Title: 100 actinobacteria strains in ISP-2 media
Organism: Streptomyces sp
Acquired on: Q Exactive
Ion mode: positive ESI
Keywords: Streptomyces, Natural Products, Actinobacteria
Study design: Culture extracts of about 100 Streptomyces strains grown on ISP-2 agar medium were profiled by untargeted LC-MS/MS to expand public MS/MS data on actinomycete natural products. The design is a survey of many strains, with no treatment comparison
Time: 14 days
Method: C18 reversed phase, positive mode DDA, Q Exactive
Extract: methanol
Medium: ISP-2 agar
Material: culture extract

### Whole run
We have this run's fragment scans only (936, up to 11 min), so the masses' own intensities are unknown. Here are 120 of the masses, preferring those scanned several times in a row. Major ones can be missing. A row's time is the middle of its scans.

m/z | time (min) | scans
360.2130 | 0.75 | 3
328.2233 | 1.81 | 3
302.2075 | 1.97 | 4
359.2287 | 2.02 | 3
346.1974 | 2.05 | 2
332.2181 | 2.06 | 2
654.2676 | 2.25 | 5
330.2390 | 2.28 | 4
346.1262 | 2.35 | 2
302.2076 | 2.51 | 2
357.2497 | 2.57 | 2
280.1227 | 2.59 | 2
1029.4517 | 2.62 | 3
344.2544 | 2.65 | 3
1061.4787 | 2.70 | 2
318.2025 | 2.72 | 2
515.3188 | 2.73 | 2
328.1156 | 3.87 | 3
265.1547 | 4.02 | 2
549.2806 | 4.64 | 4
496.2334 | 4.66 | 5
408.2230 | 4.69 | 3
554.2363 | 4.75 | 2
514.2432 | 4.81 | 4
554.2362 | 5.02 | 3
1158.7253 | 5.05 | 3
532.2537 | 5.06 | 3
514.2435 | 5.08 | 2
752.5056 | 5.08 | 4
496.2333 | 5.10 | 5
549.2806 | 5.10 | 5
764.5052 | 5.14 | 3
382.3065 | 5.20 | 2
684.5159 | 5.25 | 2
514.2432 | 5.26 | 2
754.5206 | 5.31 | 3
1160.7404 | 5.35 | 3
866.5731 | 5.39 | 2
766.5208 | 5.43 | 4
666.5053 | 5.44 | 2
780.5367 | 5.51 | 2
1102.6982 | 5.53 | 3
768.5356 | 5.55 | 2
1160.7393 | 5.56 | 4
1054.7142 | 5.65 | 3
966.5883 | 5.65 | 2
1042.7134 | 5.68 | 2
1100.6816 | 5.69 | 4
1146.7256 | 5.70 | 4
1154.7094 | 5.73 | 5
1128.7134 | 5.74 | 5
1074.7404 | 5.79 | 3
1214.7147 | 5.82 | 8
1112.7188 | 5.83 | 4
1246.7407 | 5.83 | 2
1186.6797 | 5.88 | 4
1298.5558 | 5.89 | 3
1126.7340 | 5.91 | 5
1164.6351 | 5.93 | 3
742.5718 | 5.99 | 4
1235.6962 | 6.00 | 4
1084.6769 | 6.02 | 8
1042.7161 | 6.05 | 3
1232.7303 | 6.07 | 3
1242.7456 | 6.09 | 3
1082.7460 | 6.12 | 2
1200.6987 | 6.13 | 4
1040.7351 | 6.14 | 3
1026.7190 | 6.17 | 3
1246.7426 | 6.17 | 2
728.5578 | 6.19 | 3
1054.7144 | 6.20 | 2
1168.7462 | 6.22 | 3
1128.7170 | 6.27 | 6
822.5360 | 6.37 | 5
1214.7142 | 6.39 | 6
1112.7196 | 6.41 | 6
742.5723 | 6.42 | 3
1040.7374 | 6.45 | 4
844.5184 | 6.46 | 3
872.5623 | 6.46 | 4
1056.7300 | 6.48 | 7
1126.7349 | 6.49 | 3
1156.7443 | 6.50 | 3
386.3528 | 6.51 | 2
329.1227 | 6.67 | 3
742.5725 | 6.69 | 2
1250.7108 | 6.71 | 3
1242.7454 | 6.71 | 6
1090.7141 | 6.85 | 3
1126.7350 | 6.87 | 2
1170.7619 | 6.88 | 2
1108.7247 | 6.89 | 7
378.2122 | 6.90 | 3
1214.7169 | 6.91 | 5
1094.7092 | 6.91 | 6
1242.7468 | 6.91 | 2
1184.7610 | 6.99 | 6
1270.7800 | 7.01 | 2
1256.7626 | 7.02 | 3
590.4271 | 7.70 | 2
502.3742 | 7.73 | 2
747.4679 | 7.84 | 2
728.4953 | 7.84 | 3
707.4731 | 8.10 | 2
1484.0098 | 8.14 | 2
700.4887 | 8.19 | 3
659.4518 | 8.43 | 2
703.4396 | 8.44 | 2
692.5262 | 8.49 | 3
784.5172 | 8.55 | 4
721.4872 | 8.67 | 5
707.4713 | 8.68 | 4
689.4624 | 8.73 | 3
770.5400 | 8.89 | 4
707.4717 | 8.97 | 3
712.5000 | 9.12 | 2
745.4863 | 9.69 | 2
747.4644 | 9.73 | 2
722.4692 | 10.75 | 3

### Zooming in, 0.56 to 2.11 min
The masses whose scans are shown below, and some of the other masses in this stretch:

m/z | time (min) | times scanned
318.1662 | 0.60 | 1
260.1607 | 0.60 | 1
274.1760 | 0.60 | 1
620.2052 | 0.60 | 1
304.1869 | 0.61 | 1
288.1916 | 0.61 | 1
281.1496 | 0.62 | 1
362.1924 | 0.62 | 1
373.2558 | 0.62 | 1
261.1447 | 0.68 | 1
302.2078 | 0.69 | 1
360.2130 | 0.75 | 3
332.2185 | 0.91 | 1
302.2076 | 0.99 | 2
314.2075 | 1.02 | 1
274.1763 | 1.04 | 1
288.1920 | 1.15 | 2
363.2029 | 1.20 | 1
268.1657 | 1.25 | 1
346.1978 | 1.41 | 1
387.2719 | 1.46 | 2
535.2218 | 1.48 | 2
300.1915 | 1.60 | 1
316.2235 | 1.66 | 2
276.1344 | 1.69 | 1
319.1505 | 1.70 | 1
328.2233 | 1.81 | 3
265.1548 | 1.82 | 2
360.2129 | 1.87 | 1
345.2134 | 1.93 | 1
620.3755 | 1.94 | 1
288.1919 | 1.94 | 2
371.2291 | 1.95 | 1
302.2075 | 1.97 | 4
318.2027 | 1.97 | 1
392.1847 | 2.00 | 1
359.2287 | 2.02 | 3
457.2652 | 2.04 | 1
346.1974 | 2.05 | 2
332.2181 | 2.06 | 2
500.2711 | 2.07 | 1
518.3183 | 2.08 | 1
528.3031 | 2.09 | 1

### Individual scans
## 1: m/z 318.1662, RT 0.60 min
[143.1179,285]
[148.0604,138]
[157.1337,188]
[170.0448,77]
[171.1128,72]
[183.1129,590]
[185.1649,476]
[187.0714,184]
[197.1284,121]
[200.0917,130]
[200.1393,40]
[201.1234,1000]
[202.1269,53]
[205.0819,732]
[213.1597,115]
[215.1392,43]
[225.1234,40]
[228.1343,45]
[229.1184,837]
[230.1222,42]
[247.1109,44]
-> Likely formula C13H23N3O6 ([M+H]+, ion C13H24N3O6+).
Candidates for C13H23N3O6 [M+H]+, with the chance of each: Leu-Asp-Ala, CC(C)CC(N)C(=O)NC(CC(=O)O)C(=O)NC(C)C(=O)O (0.19); Ile-Asp-Ala, CCC(C)C(N)C(=O)NC(CC(=O)O)C(=O)NC(C)C(=O)O (0.08); other (0.73)
Peak formulas, by exact mass: 143.1179 = C7H15N2O+; 148.0604 = C5H10NO4+; 157.1337 = C8H17N2O+; 170.0448 = C7H8NO4+; 171.1128 = C8H15N2O2+; 183.1129 = C9H15N2O2+; 185.1649 = C10H21N2O+; 187.0714 = C7H11N2O4+; 197.1284 = C10H17N2O2+; 200.0917 = C9H14NO4+; 200.1393 = C9H18N3O2+; 201.1234 = C9H17N2O3+; 205.0819 = C7H13N2O5+; 213.1597 = C11H21N2O2+; 215.1392 = C10H19N2O3+; 225.1234 = C11H17N2O3+ (C2H7NO3 lost); 228.1343 = C10H18N3O3+ (C3H6O3 lost); 229.1184 = C10H17N2O4+ (C3H7NO2 lost)

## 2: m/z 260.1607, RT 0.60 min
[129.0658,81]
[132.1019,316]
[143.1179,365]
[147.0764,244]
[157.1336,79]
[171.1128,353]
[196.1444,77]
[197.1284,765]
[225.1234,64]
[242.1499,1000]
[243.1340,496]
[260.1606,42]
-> Likely formula C11H21N3O4 ([M+H]+, ion C11H22N3O4+). Likely class: Carboxylic acids and derivatives.
Candidates for C11H21N3O4 [M+H]+, with the chance of each: Gln-Ile, CCC(C)C(NC(=O)C(N)CCC(N)=O)C(=O)O (0.05); Gln-Leu, CC(C)CC(NC(=O)C(N)CCC(N)=O)C(=O)O (0.05); other (0.90)
Peak formulas, by exact mass: 129.0658 = C5H9N2O2+; 132.1019 = C6H14NO2+; 143.1179 = C7H15N2O+; 147.0764 = C5H11N2O3+; 157.1336 = C8H17N2O+; 171.1128 = C8H15N2O2+ (C3H7NO2 lost); 196.1444 = C10H18N3O+ (CH2O2 + H2O lost); 197.1284 = C10H17N2O2+ (CH5NO2 lost); 225.1234 = C11H17N2O3+ (H2O + NH3 lost); 242.1499 = C11H20N3O3+ (H2O lost); 243.1340 = C11H19N2O4+ (NH3 lost); 260.1606 = C11H22N3O4+ precursor

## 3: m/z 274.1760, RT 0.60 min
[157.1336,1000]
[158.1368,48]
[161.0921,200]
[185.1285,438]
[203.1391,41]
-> Likely formula C12H23N3O4 ([M+H]+, ion C12H24N3O4+). Likely class: Polypeptides.
Candidates for C12H23N3O4 [M+H]+, with the chance of each: Leu-Ala-Ala, CC(C)CC(N)C(=O)NC(C)C(=O)NC(C)C(=O)O (0.06); Ile-Ala-Ala, CCC(C)C(N)C(=O)NC(C)C(=O)NC(C)C(=O)O (0.05); other (0.89)
Peak formulas, by exact mass: 157.1336 = C8H17N2O+; 161.0921 = C6H13N2O3+; 185.1285 = C9H17N2O2+ (C3H7NO2 lost); 203.1391 = C9H19N2O3+ (C3H5NO lost)

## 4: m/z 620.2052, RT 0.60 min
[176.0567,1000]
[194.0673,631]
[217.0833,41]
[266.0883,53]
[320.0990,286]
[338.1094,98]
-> Best ion formula, uncertain: C22H38NO19+. This scan alone may not settle the call.

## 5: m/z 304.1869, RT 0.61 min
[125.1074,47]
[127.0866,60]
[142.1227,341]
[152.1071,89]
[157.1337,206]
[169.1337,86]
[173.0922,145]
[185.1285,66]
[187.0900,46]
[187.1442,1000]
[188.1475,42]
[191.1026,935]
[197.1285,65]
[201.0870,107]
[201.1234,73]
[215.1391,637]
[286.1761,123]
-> Likely formula C13H25N3O5 ([M+H]+, ion C13H26N3O5+). Likely class: Polypeptides.
Peak formulas, by exact mass: 125.1074 = C7H13N2+; 127.0866 = C6H11N2O+; 142.1227 = C8H16NO+; 152.1071 = C9H14NO+; 157.1337 = C8H17N2O+; 169.1337 = C9H17N2O+; 173.0922 = C7H13N2O3+; 185.1285 = C9H17N2O2+; 187.1442 = C9H19N2O2+; 191.1026 = C7H15N2O4+; 197.1285 = C10H17N2O2+; 201.0870 = C8H13N2O4+; 201.1234 = C9H17N2O3+; 215.1391 = C10H19N2O3+ (C3H7NO2 lost); 286.1761 = C13H24N3O4+ (H2O lost)

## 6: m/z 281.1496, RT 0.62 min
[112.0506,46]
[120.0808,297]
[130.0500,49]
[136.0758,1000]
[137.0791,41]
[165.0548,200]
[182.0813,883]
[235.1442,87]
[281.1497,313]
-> Likely formula C14H20N2O4 ([M+H]+, ion C14H21N2O4+). Likely class: Carboxylic acids and derivatives.
Candidates for C14H20N2O4 [M+H]+, with the chance of each: Val-Tyr, CC(C)C(N)C(=O)NC(Cc1ccc(O)cc1)C(=O)O (0.13); 2-(5-aminopentanoylamino)-3-(4-hydroxyphenyl)propanoic acid, NCCCCC(=O)NC(Cc1ccc(O)cc1)C(=O)O (0.09); Tyrosyl-Valine, CC(C)C(NC(=O)C(N)Cc1ccc(O)cc1)C(=O)O (0.06); other (0.72)
Peak formulas, by exact mass: 120.0808 = C8H10N+; 130.0500 = C5H8NO3+; 136.0758 = C8H10NO+; 165.0548 = C9H9O3+; 182.0813 = C9H12NO3+ (C5H9NO lost); 235.1442 = C13H19N2O2+ (CH2O2 lost); 281.1497 = C14H21N2O4+ precursor

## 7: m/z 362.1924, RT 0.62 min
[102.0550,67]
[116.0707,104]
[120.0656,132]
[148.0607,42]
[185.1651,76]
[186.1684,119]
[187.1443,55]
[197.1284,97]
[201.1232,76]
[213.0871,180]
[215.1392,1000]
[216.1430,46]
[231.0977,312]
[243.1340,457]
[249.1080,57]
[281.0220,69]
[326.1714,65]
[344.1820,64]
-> [M+H]+ of C15H27N3O7; a weak lead is Leu-Glu-Thr, CC(C)CC(N)C(=O)NC(CCC(=O)O)C(=O)NC(C(=O)O)C(C)O or something close to it.
Candidates for C15H27N3O7 [M+H]+, with the chance of each: Leu-Glu-Thr, CC(C)CC(N)C(=O)NC(CCC(=O)O)C(=O)NC(C(=O)O)C(C)O (0.07); Ile-Glu-Thr, CCC(C)C(N)C(=O)NC(CCC(=O)O)C(=O)NC(C(=O)O)C(C)O (0.04); other (0.89)
Peak formulas, by exact mass: 102.0550 = C4H8NO2+; 116.0707 = C5H10NO2+; 120.0656 = C4H10NO3+; 148.0607 = C5H10NO4+; 185.1651 = C10H21N2O+; 187.1443 = C9H19N2O2+; 197.1284 = C10H17N2O2+; 201.1232 = C9H17N2O3+; 213.0871 = C9H13N2O4+; 215.1392 = C10H19N2O3+; 231.0977 = C9H15N2O5+; 243.1340 = C11H19N2O4+; 249.1080 = C9H17N2O6+; 326.1714 = C15H24N3O5+ (2 H2O lost); 344.1820 = C15H26N3O6+ (H2O lost)

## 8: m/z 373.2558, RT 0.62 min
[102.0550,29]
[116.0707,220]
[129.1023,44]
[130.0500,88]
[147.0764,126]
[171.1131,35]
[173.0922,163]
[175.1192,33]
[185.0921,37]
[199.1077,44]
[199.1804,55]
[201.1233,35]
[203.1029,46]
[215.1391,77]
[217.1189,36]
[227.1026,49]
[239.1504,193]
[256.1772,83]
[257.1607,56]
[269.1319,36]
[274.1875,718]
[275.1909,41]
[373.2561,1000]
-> Level 4: C16H32N6O4 | [M+H]+.
Peak formulas, by exact mass: 102.0550 = C4H8NO2+; 116.0707 = C5H10NO2+; 129.1023 = C6H13N2O+; 130.0500 = C5H8NO3+; 147.0764 = C5H11N2O3+; 171.1131 = C8H15N2O2+; 173.0922 = C7H13N2O3+; 175.1192 = C6H15N4O2+; 185.0921 = C8H13N2O3+; 199.1077 = C9H15N2O3+; 199.1804 = C11H23N2O+; 201.1233 = C9H17N2O3+; 215.1391 = C10H19N2O3+; 217.1189 = C9H17N2O4+; 227.1026 = C10H15N2O4+; 239.1504 = C11H19N4O2+; 256.1772 = C11H22N5O2+; 257.1607 = C11H21N4O3+; 274.1875 = C11H24N5O3+ (C5H9NO lost); 373.2561 = C16H33N6O4+ precursor

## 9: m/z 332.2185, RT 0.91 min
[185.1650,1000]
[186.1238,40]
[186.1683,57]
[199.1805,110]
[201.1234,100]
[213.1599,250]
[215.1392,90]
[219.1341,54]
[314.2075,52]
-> Likely formula C15H29N3O5 ([M+H]+, ion C15H30N3O5+).
Peak formulas, by exact mass: 185.1650 = C10H21N2O+; 186.1238 = C8H16N3O2+; 199.1805 = C11H23N2O+; 201.1234 = C9H17N2O3+; 213.1599 = C11H21N2O2+; 215.1392 = C10H19N2O3+; 219.1341 = C9H19N2O4+; 314.2075 = C15H28N3O4+ (H2O lost)

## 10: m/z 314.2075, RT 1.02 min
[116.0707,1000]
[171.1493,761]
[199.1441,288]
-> [M+H]+ of C15H27N3O4; a weak lead is Val-Val-Pro, CC(C)C(N)C(=O)NC(C(=O)N1CCCC1C(=O)O)C(C)C or something close to it. Likely class: Carboxylic acids and derivatives.
Peak formulas, by exact mass: 116.0707 = C5H10NO2+; 171.1493 = C9H19N2O+; 199.1441 = C10H19N2O2+

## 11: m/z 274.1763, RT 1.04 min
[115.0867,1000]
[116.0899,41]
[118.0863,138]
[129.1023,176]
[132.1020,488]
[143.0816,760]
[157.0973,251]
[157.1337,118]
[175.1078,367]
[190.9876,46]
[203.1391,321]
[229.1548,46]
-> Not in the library, but it fragments like Ala-Ala-Ala (CC(N)C(=O)NC(C)C(=O)NC(C)C(=O)O) offset by +42.0470 = +C3H6. Formula C12H23N3O4, [M+H]+. The link is tentative.
Peak formulas, by exact mass: 115.0867 = C5H11N2O+; 132.1020 = C6H14NO2+; 143.0816 = C6H11N2O2+; 157.1337 = C8H17N2O+; 203.1391 = C9H19N2O3+ (C3H5NO lost)

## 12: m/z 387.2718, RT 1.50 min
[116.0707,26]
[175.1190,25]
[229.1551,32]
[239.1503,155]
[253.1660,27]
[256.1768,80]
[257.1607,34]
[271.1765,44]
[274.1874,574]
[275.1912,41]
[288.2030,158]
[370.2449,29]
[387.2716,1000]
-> Ion C17H35N6O4+; neutral C17H34N6O4, RDBE 4; structure open.
Peak formulas, by exact mass: 116.0707 = C5H10NO2+; 175.1190 = C6H15N4O2+; 229.1551 = C11H21N2O3+; 239.1503 = C11H19N4O2+; 253.1660 = C12H21N4O2+; 256.1768 = C11H22N5O2+; 257.1607 = C11H21N4O3+; 271.1765 = C12H23N4O3+; 274.1874 = C11H24N5O3+; 288.2030 = C12H26N5O3+ (C5H9NO lost); 370.2449 = C17H32N5O4+ (NH3 lost); 387.2716 = C17H35N6O4+ precursor

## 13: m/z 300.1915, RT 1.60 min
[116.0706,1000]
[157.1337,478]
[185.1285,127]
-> Likely formula C14H25N3O4 ([M+H]+, ion C14H26N3O4+). Likely class: Carboxylic acids and derivatives.
Peak formulas, by exact mass: 116.0706 = C5H10NO2+; 157.1337 = C8H17N2O+; 185.1285 = C9H17N2O2+

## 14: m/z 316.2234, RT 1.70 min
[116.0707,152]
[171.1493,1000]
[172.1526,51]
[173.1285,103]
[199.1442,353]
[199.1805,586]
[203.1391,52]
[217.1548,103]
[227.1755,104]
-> Likely formula C15H29N3O4 ([M+H]+, ion C15H30N3O4+).
Peak formulas, by exact mass: 116.0707 = C5H10NO2+; 171.1493 = C9H19N2O+; 173.1285 = C8H17N2O2+; 199.1442 = C10H19N2O2+; 199.1805 = C11H23N2O+; 203.1391 = C9H19N2O3+; 217.1548 = C10H21N2O3+ (C5H9NO lost); 227.1755 = C12H23N2O2+ (C3H7NO2 lost)

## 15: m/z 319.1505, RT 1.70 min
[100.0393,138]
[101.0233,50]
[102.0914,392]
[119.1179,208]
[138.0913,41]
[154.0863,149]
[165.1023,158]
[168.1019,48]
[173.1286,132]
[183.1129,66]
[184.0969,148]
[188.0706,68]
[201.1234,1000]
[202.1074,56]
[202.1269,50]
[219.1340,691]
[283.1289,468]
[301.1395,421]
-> Likely formula C13H22N2O7 ([M+H]+, ion C13H23N2O7+).
Candidates for C13H22N2O7 [M+H]+, with the chance of each: O=C(O)CCC(=O)NCCCCCN(O)C(=O)CCC(=O)O (in silico) (0.16); other (0.84)
Peak formulas, by exact mass: 100.0393 = C4H6NO2+; 101.0233 = C4H5O3+; 102.0914 = C5H12NO+; 119.1179 = C5H15N2O+; 138.0913 = C8H12NO+; 154.0863 = C8H12NO2+; 165.1023 = C9H13N2O+; 168.1019 = C9H14NO2+; 173.1286 = C8H17N2O2+; 183.1129 = C9H15N2O2+; 184.0969 = C9H14NO3+; 188.0706 = C11H10NO2+; 201.1234 = C9H17N2O3+; 202.1074 = C9H16NO4+; 219.1340 = C9H19N2O4+; 283.1289 = C13H19N2O5+ (2 H2O lost); 301.1395 = C13H21N2O6+ (H2O lost)

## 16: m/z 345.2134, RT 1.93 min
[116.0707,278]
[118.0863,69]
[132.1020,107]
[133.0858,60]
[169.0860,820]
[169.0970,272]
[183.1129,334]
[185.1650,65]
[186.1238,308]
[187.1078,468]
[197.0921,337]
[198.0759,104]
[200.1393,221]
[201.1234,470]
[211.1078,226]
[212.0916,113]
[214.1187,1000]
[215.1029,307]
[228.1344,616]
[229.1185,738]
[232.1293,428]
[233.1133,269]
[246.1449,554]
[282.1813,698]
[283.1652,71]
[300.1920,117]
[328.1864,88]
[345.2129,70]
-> Likely formula C15H28N4O5 ([M+H]+, ion C15H29N4O5+).
Candidates for C15H28N4O5 [M+H]+, with the chance of each: Val-Asn-Leu, CC(C)CC(NC(=O)C(CC(N)=O)NC(=O)C(N)C(C)C)C(=O)O (0.07); Val-Asn-Ile, CCC(C)C(NC(=O)C(CC(N)=O)NC(=O)C(N)C(C)C)C(=O)O (0.07); Ile-Asn-Val, CCC(C)C(N)C(=O)NC(CC(N)=O)C(=O)NC(C(=O)O)C(C)C (0.03); other (0.83)
Peak formulas, by exact mass: 116.0707 = C5H10NO2+; 118.0863 = C5H12NO2+; 132.1020 = C6H14NO2+; 133.0858 = C6H13O3+; 169.0860 = C9H13O3+; 169.0970 = C8H13N2O2+; 183.1129 = C9H15N2O2+; 185.1650 = C10H21N2O+; 186.1238 = C8H16N3O2+; 187.1078 = C8H15N2O3+; 197.0921 = C9H13N2O3+; 198.0759 = C9H12NO4+; 200.1393 = C9H18N3O2+; 201.1234 = C9H17N2O3+; 211.1078 = C10H15N2O3+; 212.0916 = C10H14NO4+; 214.1187 = C9H16N3O3+; 215.1029 = C9H15N2O4+; 228.1344 = C10H18N3O3+; 229.1185 = C10H17N2O4+; 232.1293 = C9H18N3O4+; 233.1133 = C9H17N2O5+; 246.1449 = C10H20N3O4+ (C5H9NO lost); 282.1813 = C14H24N3O3+ (CH5NO2 lost); 283.1652 = C14H23N2O4+ (CH6N2O lost); 300.1920 = C14H26N3O4+ (CH3NO lost); 328.1864 = C15H26N3O5+ (NH3 lost); 345.2129 = C15H29N4O5+ precursor

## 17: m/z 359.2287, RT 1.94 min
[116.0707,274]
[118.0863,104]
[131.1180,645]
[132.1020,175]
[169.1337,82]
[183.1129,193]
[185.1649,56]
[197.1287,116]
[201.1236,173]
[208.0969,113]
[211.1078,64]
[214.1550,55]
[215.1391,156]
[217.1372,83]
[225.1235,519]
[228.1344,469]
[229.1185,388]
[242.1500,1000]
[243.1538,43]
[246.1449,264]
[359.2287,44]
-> Likely formula C16H30N4O5 ([M+H]+, ion C16H31N4O5+).
Peak formulas, by exact mass: 116.0707 = C5H10NO2+; 118.0863 = C5H12NO2+; 131.1180 = C6H15N2O+; 132.1020 = C6H14NO2+; 169.1337 = C9H17N2O+; 183.1129 = C9H15N2O2+; 185.1649 = C10H21N2O+; 197.1287 = C10H17N2O2+; 201.1236 = C9H17N2O3+; 211.1078 = C10H15N2O3+; 214.1550 = C10H20N3O2+; 215.1391 = C10H19N2O3+; 225.1235 = C11H17N2O3+; 228.1344 = C10H18N3O3+; 229.1185 = C10H17N2O4+; 242.1500 = C11H20N3O3+; 246.1449 = C10H20N3O4+; 359.2287 = C16H31N4O5+ precursor

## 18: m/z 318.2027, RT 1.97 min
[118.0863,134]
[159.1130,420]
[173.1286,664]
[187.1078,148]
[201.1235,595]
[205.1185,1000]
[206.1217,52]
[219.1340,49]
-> Likely formula C14H27N3O5 ([M+H]+, ion C14H28N3O5+).
Candidates for C14H27N3O5 [M+H]+, with the chance of each: Leu-Ser-Val, CC(C)CC(N)C(=O)NC(CO)C(=O)NC(C(=O)O)C(C)C (0.11); Ile-Ser-Val, CCC(C)C(N)C(=O)NC(CO)C(=O)NC(C(=O)O)C(C)C (0.09); other (0.80)
Peak formulas, by exact mass: 118.0863 = C5H12NO2+; 159.1130 = C7H15N2O2+; 173.1286 = C8H17N2O2+; 187.1078 = C8H15N2O3+; 201.1235 = C9H17N2O3+; 205.1185 = C8H17N2O4+; 219.1340 = C9H19N2O4+ (C5H9NO lost)

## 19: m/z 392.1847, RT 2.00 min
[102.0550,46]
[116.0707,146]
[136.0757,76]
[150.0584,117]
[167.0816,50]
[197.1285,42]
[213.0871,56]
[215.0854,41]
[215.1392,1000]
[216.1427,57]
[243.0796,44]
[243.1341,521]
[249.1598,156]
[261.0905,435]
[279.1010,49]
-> [M+H]+ of C16H29N3O6S; a weak lead is Leu-Glu-Met, CSCCC(NC(=O)C(CCC(=O)O)NC(=O)C(N)CC(C)C)C(=O)O or something close to it.
Peak formulas, by exact mass: 102.0550 = C4H8NO2+; 116.0707 = C5H10NO2+; 136.0757 = C8H10NO+; 150.0584 = C5H12NO2S+; 167.0816 = C8H11N2O2+; 197.1285 = C10H17N2O2+; 213.0871 = C9H13N2O4+; 215.0854 = C9H15N2O2S+; 215.1392 = C10H19N2O3+; 243.0796 = C10H15N2O3S+; 243.1341 = C11H19N2O4+; 249.1598 = C14H21N2O2+; 261.0905 = C10H17N2O4S+; 279.1010 = C10H19N2O5S+

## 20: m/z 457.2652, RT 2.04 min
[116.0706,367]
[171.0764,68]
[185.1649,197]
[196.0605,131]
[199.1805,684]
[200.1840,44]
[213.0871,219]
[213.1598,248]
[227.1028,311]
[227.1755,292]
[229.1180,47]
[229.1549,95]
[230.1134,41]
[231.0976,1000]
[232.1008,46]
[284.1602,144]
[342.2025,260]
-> Likely formula C21H36N4O7 ([M+H]+, ion C21H37N4O7+).
Peak formulas, by exact mass: 116.0706 = C5H10NO2+; 171.0764 = C7H11N2O3+; 185.1649 = C10H21N2O+; 196.0605 = C9H10NO4+; 199.1805 = C11H23N2O+; 213.0871 = C9H13N2O4+; 213.1598 = C11H21N2O2+; 227.1028 = C10H15N2O4+; 227.1755 = C12H23N2O2+; 229.1180 = C10H17N2O4+; 229.1549 = C11H21N2O3+; 230.1134 = C9H16N3O4+; 231.0976 = C9H15N2O5+; 284.1602 = C13H22N3O4+; 342.2025 = C16H28N3O5+

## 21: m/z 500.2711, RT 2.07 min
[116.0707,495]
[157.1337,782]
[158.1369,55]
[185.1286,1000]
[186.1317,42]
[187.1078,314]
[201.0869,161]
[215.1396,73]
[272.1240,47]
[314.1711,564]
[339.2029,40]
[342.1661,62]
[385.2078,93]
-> Likely formula C22H37N5O8 ([M+H]+, ion C22H38N5O8+).
Peak formulas, by exact mass: 116.0707 = C5H10NO2+; 157.1337 = C8H17N2O+; 185.1286 = C9H17N2O2+; 187.1078 = C8H15N2O3+; 201.0869 = C8H13N2O4+; 215.1396 = C10H19N2O3+; 272.1240 = C11H18N3O5+; 314.1711 = C14H24N3O5+; 342.1661 = C15H24N3O6+; 385.2078 = C17H29N4O6+

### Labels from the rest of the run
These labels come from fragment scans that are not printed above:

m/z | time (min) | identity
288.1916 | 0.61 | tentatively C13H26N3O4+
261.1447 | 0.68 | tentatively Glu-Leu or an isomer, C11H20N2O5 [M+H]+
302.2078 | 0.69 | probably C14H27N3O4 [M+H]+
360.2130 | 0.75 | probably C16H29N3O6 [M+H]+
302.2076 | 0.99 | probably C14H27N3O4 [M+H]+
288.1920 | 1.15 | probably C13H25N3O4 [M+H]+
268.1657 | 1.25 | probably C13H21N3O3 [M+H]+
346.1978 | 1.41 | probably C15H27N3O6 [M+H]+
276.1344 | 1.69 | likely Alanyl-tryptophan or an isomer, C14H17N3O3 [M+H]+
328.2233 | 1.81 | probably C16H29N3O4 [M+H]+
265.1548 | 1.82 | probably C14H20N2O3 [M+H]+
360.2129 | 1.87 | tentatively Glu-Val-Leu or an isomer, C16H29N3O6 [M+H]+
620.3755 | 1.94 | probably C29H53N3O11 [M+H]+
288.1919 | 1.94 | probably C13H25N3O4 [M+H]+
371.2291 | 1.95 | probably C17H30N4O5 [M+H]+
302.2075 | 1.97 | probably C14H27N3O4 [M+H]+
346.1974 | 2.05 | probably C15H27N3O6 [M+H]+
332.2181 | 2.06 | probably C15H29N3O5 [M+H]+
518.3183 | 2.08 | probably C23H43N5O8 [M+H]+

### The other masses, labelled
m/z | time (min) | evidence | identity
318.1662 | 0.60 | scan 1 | probably C13H23N3O6 [M+H]+
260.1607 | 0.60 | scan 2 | probably C11H21N3O4 [M+H]+
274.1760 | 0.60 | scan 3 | probably C12H23N3O4 [M+H]+
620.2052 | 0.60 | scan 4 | tentatively C22H38NO19+
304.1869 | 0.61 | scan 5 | probably C13H25N3O5 [M+H]+
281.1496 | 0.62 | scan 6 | probably C14H20N2O4 [M+H]+
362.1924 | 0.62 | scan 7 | tentatively Leu-Glu-Thr or an isomer, C15H27N3O7 [M+H]+
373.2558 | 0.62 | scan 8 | probably C16H32N6O4 [M+H]+
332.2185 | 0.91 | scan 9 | probably C15H29N3O5 [M+H]+
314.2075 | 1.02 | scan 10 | tentatively Val-Val-Pro or an isomer, C15H27N3O4 [M+H]+
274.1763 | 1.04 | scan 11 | probably C12H23N3O4 [M+H]+
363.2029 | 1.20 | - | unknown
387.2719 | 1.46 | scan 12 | C17H35N6O4+
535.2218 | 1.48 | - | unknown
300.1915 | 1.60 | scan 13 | probably C14H25N3O4 [M+H]+
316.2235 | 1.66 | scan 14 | probably C15H29N3O4 [M+H]+
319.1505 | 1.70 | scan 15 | probably C13H22N2O7 [M+H]+
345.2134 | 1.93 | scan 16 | probably C15H28N4O5 [M+H]+
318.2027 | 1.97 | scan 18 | probably C14H27N3O5 [M+H]+
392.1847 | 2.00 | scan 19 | tentatively Leu-Glu-Met or an isomer, C16H29N3O6S [M+H]+
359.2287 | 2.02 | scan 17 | probably C16H30N4O5 [M+H]+
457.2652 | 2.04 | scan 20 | probably C21H36N4O7 [M+H]+
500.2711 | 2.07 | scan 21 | probably C22H37N5O8 [M+H]+
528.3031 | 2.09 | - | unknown